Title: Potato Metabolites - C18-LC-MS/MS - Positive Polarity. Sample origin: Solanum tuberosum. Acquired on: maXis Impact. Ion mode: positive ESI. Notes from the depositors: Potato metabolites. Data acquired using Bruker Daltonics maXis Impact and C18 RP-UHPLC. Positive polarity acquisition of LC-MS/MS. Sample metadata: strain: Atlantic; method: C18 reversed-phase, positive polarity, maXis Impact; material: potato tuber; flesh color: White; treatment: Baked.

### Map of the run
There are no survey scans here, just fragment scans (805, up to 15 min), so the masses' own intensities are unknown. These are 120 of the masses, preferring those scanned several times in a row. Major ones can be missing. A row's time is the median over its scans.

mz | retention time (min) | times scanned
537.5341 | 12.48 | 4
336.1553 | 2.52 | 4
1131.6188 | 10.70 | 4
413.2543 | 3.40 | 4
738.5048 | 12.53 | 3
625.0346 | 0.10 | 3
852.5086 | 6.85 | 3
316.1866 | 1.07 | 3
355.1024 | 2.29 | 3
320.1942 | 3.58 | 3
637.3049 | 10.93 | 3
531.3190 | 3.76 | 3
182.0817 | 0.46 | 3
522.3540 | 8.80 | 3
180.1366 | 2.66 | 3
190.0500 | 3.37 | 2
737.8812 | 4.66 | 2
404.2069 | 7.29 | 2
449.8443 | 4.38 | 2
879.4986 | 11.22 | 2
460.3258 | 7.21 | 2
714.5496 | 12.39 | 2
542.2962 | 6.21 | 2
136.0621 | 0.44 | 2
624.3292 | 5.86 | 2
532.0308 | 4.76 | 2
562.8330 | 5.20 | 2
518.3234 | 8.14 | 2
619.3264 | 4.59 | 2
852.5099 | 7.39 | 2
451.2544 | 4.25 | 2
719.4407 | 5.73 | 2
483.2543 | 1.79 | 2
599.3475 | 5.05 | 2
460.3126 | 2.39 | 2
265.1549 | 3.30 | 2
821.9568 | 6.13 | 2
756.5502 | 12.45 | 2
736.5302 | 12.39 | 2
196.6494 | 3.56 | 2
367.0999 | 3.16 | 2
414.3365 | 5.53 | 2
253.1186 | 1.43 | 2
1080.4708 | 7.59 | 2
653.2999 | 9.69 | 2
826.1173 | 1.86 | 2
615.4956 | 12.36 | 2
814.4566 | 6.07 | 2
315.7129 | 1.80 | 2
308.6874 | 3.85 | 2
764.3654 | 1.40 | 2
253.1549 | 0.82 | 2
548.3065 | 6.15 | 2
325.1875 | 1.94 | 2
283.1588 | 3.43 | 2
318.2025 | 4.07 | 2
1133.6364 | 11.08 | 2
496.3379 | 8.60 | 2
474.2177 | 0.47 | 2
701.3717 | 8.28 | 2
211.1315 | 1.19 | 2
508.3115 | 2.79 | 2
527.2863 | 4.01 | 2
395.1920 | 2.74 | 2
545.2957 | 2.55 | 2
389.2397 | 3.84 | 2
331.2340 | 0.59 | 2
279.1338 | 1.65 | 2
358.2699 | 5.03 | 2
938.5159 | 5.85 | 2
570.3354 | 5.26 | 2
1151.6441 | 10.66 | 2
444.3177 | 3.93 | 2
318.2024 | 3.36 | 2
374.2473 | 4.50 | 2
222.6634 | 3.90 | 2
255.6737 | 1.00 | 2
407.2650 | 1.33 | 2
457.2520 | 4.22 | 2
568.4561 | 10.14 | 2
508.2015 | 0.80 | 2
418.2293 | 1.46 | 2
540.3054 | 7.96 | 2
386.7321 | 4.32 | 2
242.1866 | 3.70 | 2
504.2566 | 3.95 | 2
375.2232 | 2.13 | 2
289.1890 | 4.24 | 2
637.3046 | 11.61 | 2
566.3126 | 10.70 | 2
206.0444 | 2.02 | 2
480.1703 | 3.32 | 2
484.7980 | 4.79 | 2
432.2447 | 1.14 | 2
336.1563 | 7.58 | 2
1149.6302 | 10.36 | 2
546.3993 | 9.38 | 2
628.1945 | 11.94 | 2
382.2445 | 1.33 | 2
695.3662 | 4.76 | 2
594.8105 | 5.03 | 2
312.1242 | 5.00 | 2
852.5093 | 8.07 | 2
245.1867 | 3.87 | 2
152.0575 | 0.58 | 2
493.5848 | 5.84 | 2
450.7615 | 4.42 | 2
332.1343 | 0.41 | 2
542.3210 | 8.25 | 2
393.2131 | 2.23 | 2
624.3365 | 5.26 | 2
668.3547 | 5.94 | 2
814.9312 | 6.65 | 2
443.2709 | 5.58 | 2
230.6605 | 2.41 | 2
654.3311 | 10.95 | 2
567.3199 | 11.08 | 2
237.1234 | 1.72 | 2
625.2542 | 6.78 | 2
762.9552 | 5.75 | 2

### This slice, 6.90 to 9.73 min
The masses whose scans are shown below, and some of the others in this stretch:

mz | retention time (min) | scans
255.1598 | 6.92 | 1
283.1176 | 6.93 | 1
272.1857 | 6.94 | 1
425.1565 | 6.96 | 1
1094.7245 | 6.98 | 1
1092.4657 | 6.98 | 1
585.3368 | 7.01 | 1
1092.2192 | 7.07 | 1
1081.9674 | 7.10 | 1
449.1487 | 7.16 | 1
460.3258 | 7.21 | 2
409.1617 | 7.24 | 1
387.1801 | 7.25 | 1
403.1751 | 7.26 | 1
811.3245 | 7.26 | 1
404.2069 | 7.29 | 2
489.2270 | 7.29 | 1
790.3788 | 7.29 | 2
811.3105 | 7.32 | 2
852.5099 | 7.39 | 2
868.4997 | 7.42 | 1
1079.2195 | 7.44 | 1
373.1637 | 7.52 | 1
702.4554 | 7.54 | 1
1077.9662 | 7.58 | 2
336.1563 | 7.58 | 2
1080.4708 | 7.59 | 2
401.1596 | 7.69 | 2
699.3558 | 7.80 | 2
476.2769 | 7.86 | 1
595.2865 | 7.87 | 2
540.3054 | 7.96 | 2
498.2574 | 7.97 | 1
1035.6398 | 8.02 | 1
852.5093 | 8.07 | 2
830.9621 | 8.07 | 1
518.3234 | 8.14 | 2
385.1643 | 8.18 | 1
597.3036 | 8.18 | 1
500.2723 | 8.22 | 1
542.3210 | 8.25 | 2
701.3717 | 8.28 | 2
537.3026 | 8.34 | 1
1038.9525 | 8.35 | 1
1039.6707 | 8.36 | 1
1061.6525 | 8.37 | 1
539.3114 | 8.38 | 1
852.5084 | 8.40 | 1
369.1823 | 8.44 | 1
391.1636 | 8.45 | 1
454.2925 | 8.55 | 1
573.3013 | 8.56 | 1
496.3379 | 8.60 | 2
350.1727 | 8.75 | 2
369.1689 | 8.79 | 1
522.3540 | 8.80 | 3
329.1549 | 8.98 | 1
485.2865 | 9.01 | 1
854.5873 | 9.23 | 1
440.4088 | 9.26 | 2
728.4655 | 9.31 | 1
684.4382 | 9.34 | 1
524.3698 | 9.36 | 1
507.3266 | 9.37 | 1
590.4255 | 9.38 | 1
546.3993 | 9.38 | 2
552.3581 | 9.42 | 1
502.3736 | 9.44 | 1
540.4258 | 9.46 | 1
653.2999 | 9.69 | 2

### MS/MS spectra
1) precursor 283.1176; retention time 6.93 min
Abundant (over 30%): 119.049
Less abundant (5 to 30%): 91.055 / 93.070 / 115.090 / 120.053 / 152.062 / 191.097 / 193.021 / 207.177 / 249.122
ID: By mass alone: 93.070 C7H9+, 91.055 C7H7+. No confident formula. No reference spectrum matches.

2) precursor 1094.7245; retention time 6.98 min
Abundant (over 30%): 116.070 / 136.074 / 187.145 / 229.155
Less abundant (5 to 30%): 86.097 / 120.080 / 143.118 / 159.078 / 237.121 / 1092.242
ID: By mass alone: 116.070 C5H10NO2+, 86.097 C5H12N+. No confident formula. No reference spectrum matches.

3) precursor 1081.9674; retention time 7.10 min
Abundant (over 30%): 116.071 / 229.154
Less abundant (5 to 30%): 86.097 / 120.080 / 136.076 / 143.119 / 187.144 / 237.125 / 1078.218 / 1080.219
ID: By mass alone: 143.119 C7H15N2O+, 116.071 C5H10NO2+, 86.097 C5H12N+. No confident formula. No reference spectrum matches.

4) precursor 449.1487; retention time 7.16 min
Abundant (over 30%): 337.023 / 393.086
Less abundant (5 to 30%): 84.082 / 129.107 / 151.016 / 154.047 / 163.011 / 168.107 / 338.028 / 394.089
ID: Mass differences fit C4H8 to 393.086. By mass alone: 84.082 C5H10N+. No confident formula. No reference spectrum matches.

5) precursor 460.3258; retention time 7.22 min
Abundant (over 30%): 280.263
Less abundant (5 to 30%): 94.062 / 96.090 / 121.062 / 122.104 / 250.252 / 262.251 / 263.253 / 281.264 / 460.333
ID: Tentative composition C24H46NO7+. A better scan would help confirm this. (p = 0.87).
Annotated peaks:
250.252 = C17H32N+
262.251 = C18H32N+
280.263 = C18H34NO+
460.333 = C24H46NO7+ precursor

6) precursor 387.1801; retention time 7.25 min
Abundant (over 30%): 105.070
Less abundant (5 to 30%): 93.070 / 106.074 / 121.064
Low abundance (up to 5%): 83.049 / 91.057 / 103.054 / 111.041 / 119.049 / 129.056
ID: [M+H]+ of C22H26O6; best candidate, uncertain: Cc1ccc(C2OC3COC(c4ccc(C)cc4)OC3C(C(O)CO)O2)cc1. (p = 0.50).
Annotated peaks:
93.070 = C7H9+
105.070 = C8H9+
119.049 = C8H7O+
121.064 = C8H9O+
Chance of each structure for C22H26O6 [M+H]+:
Cc1ccc(C2OC3COC(c4ccc(C)cc4)OC3C(C(O)CO)O2)cc1 0.50
Cc1ccc(C2OCC(C3OC(c4ccc(C)cc4)OC3C(O)CO)O2)cc1 0.05
Cc1ccc(C2OCC(C(O)C(O)C3COC(c4ccc(C)cc4)O3)O2)cc1 0.04
something else 0.41

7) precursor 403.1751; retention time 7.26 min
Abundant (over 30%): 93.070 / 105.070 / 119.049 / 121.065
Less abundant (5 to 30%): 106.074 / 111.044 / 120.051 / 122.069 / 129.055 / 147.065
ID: Likely formula C22H26O7 ([M+H]+, ion C22H27O7+). (p = 0.78).
Annotated peaks:
93.070 = C7H9+
105.070 = C8H9+
111.044 = C6H7O2+
119.049 = C8H7O+
121.065 = C8H9O+
129.055 = C6H9O3+
147.065 = C6H11O4+
Chance of each structure for C22H26O7 [M+H]+:
Cc1ccc(C2OC3COC(c4ccc(CO)cc4)OC3C(C(O)CO)O2)cc1 (in silico) 0.15
something else 0.85

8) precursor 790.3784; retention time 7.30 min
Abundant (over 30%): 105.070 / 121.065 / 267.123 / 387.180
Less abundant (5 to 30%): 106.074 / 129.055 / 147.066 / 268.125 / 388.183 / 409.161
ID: Comes out with scan 6, and the two masses fit one molecule, C22H26O6, as [M+H]+ there and [2M+NH4]+ here. The ion is then C44H56NO12+.
Annotated peaks:
105.070 = C8H9+
121.065 = C8H9O+
129.055 = C6H9O3+
147.066 = C6H11O4+
267.123 = C14H19O5+
387.180 = C22H27O6+
409.161 = C31H21O+

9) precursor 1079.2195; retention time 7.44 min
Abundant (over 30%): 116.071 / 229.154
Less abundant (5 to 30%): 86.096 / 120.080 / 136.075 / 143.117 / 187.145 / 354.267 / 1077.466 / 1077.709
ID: By mass alone: 116.071 C5H10NO2+, 86.096 C5H12N+. No confident formula. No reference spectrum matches.

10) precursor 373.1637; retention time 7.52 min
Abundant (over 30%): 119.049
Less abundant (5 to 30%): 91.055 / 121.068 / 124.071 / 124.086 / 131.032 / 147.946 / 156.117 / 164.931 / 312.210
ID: Tentative composition C21H25O6+. (p = 0.57).
Annotated peaks:
91.055 = C7H7+
119.049 = C8H7O+

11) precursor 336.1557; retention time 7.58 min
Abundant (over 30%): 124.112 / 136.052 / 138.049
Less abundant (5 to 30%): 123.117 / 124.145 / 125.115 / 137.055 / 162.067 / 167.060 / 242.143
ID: Tentative composition C16H22N3O5+. This spectrum alone may not be enough to confirm it. (p = 0.64).
Annotated peaks:
123.117 = C9H15+
124.112 = C8H14N+
162.067 = C8H8N3O+
167.060 = C11H7N2+

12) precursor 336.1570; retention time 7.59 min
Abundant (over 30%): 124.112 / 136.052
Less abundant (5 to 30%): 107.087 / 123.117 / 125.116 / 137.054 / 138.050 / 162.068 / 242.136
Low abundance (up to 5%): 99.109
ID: Tentative composition C15H27ClNO5+. (p = 0.50).
Annotated peaks:
107.087 = C8H11+
123.117 = C9H15+
124.112 = C8H14N+
136.052 = C5H11ClNO+
162.068 = C7H13ClNO+
Chance of each structure for C15H26ClNO5 [M+H]+:
CC1(C)CC(OC(=O)CCC(=O)O)CC(C)(C)N1OCCCl (in silico) 0.15
something else 0.85

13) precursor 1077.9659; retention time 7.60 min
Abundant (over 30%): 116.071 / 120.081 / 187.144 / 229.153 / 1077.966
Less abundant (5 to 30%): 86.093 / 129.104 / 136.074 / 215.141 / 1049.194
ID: By mass alone: 116.071 C5H10NO2+. No confident formula. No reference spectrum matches.

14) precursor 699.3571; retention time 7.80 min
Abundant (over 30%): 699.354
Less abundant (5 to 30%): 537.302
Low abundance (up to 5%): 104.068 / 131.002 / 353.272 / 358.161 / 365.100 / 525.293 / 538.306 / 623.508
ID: Tentative composition C33H56NaO14+. (p = 0.70).
Annotated peaks:
353.272 = C21H37O4+
537.302 = C27H46NaO9+
699.354 = C33H56NaO14+ precursor

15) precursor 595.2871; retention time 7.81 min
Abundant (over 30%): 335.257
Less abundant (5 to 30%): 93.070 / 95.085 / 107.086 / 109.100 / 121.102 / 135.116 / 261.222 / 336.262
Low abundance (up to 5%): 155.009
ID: Probably LPI 18:3, C27H47O12P, as [M+H]+. (p = 0.74).
Annotated peaks:
93.070 = C7H9+
95.085 = C7H11+
107.086 = C8H11+
109.100 = C8H13+
121.102 = C9H13+
135.116 = C10H15+
261.222 = C18H29O+
335.257 = C21H35O3+

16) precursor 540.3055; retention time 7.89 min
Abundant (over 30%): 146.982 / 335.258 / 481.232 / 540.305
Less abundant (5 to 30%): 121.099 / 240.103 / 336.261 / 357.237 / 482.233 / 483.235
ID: Likely formula C26H48NO7P ([M+Na]+, ion C26H48NNaO7P+). (p = 0.73). Likely class: Glycerophospholipids. A better scan would help confirm this.
Annotated peaks:
146.982 = C2H5NaO4P+
240.103 = C15H14NO2+
481.232 = C23H39NaO7P+
540.305 = C26H48NNaO7P+ precursor

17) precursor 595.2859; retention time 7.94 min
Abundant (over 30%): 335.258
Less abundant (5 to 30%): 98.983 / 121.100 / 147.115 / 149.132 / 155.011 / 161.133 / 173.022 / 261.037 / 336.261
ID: Probably LPI 18:3, C27H47O12P, as [M+H]+. (p = 0.76).
Annotated peaks:
98.983 = H4O4P+
121.100 = C9H13+
149.132 = C11H17+
155.011 = C3H8O5P+
161.133 = C12H17+
261.037 = C6H14O9P+
335.258 = C21H35O3+

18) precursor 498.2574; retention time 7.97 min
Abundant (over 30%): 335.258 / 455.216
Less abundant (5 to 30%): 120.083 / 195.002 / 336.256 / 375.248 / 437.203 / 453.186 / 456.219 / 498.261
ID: Tentatively the lipid LPE 18:3 (C23H42NO7P, [M+Na]+). (p = 0.64).
Annotated peaks:
195.002 = C3H9NaO6P+
375.248 = C21H36NaO4+
437.203 = C21H35NaO6P+
455.216 = C21H37NaO7P+
498.261 = C23H42NNaO7P+ precursor

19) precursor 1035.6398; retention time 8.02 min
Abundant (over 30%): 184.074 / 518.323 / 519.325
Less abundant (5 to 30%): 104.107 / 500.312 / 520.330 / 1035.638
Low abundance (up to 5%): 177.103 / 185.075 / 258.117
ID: Appears at about the same time as scan 16, and together they fit one molecule, C26H48NO7P, as [M+Na]+ there and [2M+H]+ here. Tentatively the lipid LPC 18:3 (C26H48NO7P, [2M+H]+). This ion alone may not settle the call. (p = 0.54).
Annotated peaks:
104.107 = C5H14NO+
184.074 = C5H15NO4P+
1035.638 = C52H97N2O14P2+ precursor

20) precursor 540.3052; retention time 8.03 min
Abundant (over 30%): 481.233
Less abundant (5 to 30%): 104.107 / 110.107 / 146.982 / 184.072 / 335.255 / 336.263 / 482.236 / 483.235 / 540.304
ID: Comes out with scan 19, and together they fit one molecule, C26H48NO7P, as [2M+H]+ there and [M+Na]+ here. So this ion is probably C26H48NNaO7P+.
Annotated peaks:
104.107 = C5H14NO+
146.982 = C2H5NaO4P+
335.255 = C19H36NaO3+
481.233 = C23H39NaO7P+
540.304 = C26H48NNaO7P+ precursor

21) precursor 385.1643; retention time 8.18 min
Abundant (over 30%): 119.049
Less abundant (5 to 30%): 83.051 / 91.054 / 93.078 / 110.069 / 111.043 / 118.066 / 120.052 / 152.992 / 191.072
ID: Likely formula C22H24O6 ([M+H]+, ion C22H25O6+). A better scan would help confirm this. (p = 0.86).
Annotated peaks:
91.054 = C7H7+
119.049 = C8H7O+

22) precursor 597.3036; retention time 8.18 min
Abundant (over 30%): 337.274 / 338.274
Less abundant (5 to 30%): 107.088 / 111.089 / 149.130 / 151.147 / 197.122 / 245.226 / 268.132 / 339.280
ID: Tentatively the lipid LPI 18:2 (C27H49O12P, [M+H]+). (p = 0.58).
Annotated peaks:
151.147 = C11H19+
245.226 = C18H29+
337.274 = C21H37O3+

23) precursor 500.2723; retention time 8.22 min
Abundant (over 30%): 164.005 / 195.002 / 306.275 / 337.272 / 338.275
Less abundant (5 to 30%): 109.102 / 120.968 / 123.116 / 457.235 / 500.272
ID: Likely formula C23H44NO7P ([M+Na]+, ion C23H44NNaO7P+). (p = 0.85). Likely class: Glycerophospholipids. A better scan would help confirm this.
Annotated peaks:
109.102 = C8H13+
120.968 = C2H2O4P+
195.002 = C3H9NaO6P+
306.275 = C18H37NNaO+
457.235 = C21H39NaO7P+
500.272 = C23H44NNaO7P+ precursor

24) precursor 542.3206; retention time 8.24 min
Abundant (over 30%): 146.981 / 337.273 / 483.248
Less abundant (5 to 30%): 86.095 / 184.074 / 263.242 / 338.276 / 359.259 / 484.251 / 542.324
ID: Likely formula C26H50NO7P ([M+Na]+, ion C26H50NNaO7P+). (p = 0.97). Likely class: Glycerophospholipids.
Annotated peaks:
86.095 = C5H12N+
146.981 = C2H5NaO4P+
483.248 = C23H41NaO7P+
542.324 = C26H50NNaO7P+ precursor

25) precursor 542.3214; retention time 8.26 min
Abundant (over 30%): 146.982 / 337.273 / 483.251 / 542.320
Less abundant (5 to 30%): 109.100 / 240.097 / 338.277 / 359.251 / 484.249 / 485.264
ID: Likely formula C26H50NO7P ([M+Na]+, ion C26H50NNaO7P+). (p = 0.94). Likely class: Glycerophospholipids.
Annotated peaks:
109.100 = C8H13+
146.982 = C2H5NaO4P+
483.251 = C23H41NaO7P+
485.264 = C23H43NaO7P+
542.320 = C26H50NNaO7P+ precursor

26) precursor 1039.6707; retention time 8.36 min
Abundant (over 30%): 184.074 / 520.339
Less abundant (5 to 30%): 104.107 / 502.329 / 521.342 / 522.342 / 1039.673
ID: Tentative composition C52H101N2O14P2+. Some main peaks are unassigned, so the spectrum may be mixed.

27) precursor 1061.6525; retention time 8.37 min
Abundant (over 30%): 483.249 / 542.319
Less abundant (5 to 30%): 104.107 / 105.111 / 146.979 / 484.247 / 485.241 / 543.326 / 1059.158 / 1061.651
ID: Tentative composition C52H100N2NaO14P2+. Some main peaks are unassigned, so the spectrum may be mixed.

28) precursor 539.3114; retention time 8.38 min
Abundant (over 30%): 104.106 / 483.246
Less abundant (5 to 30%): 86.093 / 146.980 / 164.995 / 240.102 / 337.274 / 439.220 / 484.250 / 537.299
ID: Mass differences fit C4H8 to 483.246. By mass alone: 104.106 C5H14NO+. No confident formula. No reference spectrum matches.

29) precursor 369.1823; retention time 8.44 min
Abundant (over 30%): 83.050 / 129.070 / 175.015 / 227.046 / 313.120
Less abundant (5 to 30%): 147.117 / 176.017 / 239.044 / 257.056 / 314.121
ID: Tentative composition C21H25N2O4+. (p = 0.62).
Annotated peaks:
83.050 = C5H7O+
129.070 = C10H9+
147.117 = C11H15+
227.046 = C12H7N2O3+
239.044 = C13H7N2O3+
257.056 = C13H9N2O4+
313.120 = C17H17N2O4+

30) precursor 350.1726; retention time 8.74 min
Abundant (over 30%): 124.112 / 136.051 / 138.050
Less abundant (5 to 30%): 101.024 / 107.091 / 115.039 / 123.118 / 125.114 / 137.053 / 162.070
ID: By mass alone: 123.118 C9H15+, 115.039 C5H7O3+. No confident formula. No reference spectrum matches.

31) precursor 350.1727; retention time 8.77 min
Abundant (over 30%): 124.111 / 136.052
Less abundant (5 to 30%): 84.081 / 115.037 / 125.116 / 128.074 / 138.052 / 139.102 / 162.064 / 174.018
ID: By mass alone: 84.081 C5H10N+. No confident formula. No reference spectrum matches.

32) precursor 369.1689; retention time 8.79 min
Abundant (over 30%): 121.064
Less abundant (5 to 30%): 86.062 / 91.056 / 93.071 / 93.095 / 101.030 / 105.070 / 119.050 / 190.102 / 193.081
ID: By mass alone: 93.071 C7H9+. No confident formula. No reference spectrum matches.

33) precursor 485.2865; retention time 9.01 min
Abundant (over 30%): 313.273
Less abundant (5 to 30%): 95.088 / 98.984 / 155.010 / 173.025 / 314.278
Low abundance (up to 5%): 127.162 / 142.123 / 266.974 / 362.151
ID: Tentatively the lipid LPG 16:0 (C22H45O9P, [M+H]+). A better scan would help confirm this. (p = 0.69).
Annotated peaks:
98.984 = H4O4P+
155.010 = C3H8O5P+
313.273 = C19H37O3+

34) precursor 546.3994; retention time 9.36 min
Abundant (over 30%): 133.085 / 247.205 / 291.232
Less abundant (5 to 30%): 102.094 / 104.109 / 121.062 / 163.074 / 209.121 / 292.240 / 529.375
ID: Tentative composition C29H56NO8+.

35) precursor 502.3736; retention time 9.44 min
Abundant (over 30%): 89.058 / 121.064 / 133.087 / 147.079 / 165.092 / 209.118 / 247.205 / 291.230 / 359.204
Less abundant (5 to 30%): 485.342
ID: Composition C27H52NO7+; not identified further. A better scan would help confirm this.

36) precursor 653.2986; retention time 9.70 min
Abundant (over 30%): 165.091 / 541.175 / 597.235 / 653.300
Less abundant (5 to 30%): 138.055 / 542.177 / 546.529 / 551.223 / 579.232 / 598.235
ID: Mass differences fit C4H8 to 597.235. No confident formula. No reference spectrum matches.

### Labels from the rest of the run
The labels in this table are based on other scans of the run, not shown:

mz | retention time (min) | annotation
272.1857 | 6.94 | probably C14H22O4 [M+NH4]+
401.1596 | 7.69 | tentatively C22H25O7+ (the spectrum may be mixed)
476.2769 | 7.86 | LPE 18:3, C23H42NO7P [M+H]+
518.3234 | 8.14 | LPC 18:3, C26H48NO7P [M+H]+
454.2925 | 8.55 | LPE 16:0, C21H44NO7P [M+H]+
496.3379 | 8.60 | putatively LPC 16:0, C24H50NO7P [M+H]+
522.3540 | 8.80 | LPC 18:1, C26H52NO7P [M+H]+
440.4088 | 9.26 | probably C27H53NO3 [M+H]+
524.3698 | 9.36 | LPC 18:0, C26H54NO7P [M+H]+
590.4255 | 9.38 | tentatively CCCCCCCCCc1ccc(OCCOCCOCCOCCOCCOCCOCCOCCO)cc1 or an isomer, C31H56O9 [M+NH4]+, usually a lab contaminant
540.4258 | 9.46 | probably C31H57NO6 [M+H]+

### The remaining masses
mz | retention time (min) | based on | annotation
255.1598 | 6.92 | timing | probably [M+H]+ of the molecule that gives 272.1857 (C14H22O4)
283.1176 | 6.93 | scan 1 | unassigned
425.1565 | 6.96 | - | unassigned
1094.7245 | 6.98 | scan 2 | unassigned
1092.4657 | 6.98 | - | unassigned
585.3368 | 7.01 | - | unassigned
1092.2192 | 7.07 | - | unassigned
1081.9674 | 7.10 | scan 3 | unassigned
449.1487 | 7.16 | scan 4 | unassigned
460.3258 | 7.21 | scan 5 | tentatively C24H46NO7+
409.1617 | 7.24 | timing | probably [M+Na]+ of the molecule that gives 387.1801 (C22H26O6)
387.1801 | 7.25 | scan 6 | tentatively Cc1ccc(C2OC3COC(c4ccc(C)cc4)OC3C(C(O)CO)O2)cc1, C22H26O6 [M+H]+
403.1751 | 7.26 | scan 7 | probably C22H26O7 [M+H]+
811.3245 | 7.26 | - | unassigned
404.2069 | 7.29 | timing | probably [M+NH4]+ of the molecule that gives 387.1801 (C22H26O6)
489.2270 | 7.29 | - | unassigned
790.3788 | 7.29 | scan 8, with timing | probably [2M+NH4]+ of the molecule that gives 387.1801 (C22H26O6)
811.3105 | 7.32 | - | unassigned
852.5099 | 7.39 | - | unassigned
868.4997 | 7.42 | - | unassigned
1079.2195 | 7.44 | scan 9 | unassigned
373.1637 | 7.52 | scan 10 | tentatively C21H25O6+
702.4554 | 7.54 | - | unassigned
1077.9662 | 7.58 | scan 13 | unassigned
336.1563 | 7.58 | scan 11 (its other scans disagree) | tentatively C16H22N3O5+
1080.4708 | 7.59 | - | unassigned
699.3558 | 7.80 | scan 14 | tentatively C33H56NaO14+
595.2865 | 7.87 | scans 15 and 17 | likely LPI 18:3, C27H47O12P [M+H]+
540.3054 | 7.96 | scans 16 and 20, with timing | probably [M+Na]+ of the molecule that gives 1035.6398 (tentatively LPC 18:3)
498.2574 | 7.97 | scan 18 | tentatively LPE 18:3, C23H42NO7P [M+Na]+
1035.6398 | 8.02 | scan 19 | tentatively LPC 18:3, C26H48NO7P [2M+H]+
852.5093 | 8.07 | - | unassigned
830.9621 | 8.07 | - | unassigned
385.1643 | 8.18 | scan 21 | probably C22H24O6 [M+H]+
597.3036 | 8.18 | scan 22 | tentatively LPI 18:2, C27H49O12P [M+H]+
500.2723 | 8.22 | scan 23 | probably C23H44NO7P [M+Na]+
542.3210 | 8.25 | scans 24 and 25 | probably C26H50NO7P [M+Na]+
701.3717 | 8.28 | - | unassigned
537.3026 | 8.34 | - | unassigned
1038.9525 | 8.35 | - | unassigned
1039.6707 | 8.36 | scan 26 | tentatively C52H101N2O14P2+ (the spectrum may be mixed)
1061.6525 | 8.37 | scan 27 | tentatively C52H100N2NaO14P2+ (the spectrum may be mixed)
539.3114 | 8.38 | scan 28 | unassigned
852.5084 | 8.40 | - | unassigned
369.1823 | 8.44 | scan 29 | tentatively C21H25N2O4+
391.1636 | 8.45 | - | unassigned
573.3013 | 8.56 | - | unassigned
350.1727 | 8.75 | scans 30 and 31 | unassigned
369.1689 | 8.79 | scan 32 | unassigned
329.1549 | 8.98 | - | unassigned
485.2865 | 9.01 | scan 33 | tentatively LPG 16:0, C22H45O9P [M+H]+
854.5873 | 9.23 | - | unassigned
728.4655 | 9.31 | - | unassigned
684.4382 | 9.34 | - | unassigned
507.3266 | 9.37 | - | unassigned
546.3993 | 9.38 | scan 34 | tentatively C29H56NO8+
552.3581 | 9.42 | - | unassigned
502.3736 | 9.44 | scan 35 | probably C27H52NO7+
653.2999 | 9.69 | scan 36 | unassigned

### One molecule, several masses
- At 6.94 min, 2 masses probably come from one molecule, C14H22O4: 272.1857 [M+NH4]+ and 255.1598 [M+H]+.
- At 7.25 min, 4 masses probably come from one molecule, tentatively Cc1ccc(C2OC3COC(c4ccc(C)cc4)OC3C(C(O)CO)O2)cc1 (C22H26O6): 387.1801 [M+H]+, 409.1617 [M+Na]+, 404.2069 [M+NH4]+ and 790.3788 [2M+NH4]+.
- At 8.02 min, 2 masses probably come from one molecule, tentatively LPC 18:3 (C26H48NO7P): 1035.6398 [2M+H]+ and 540.3054 [M+Na]+.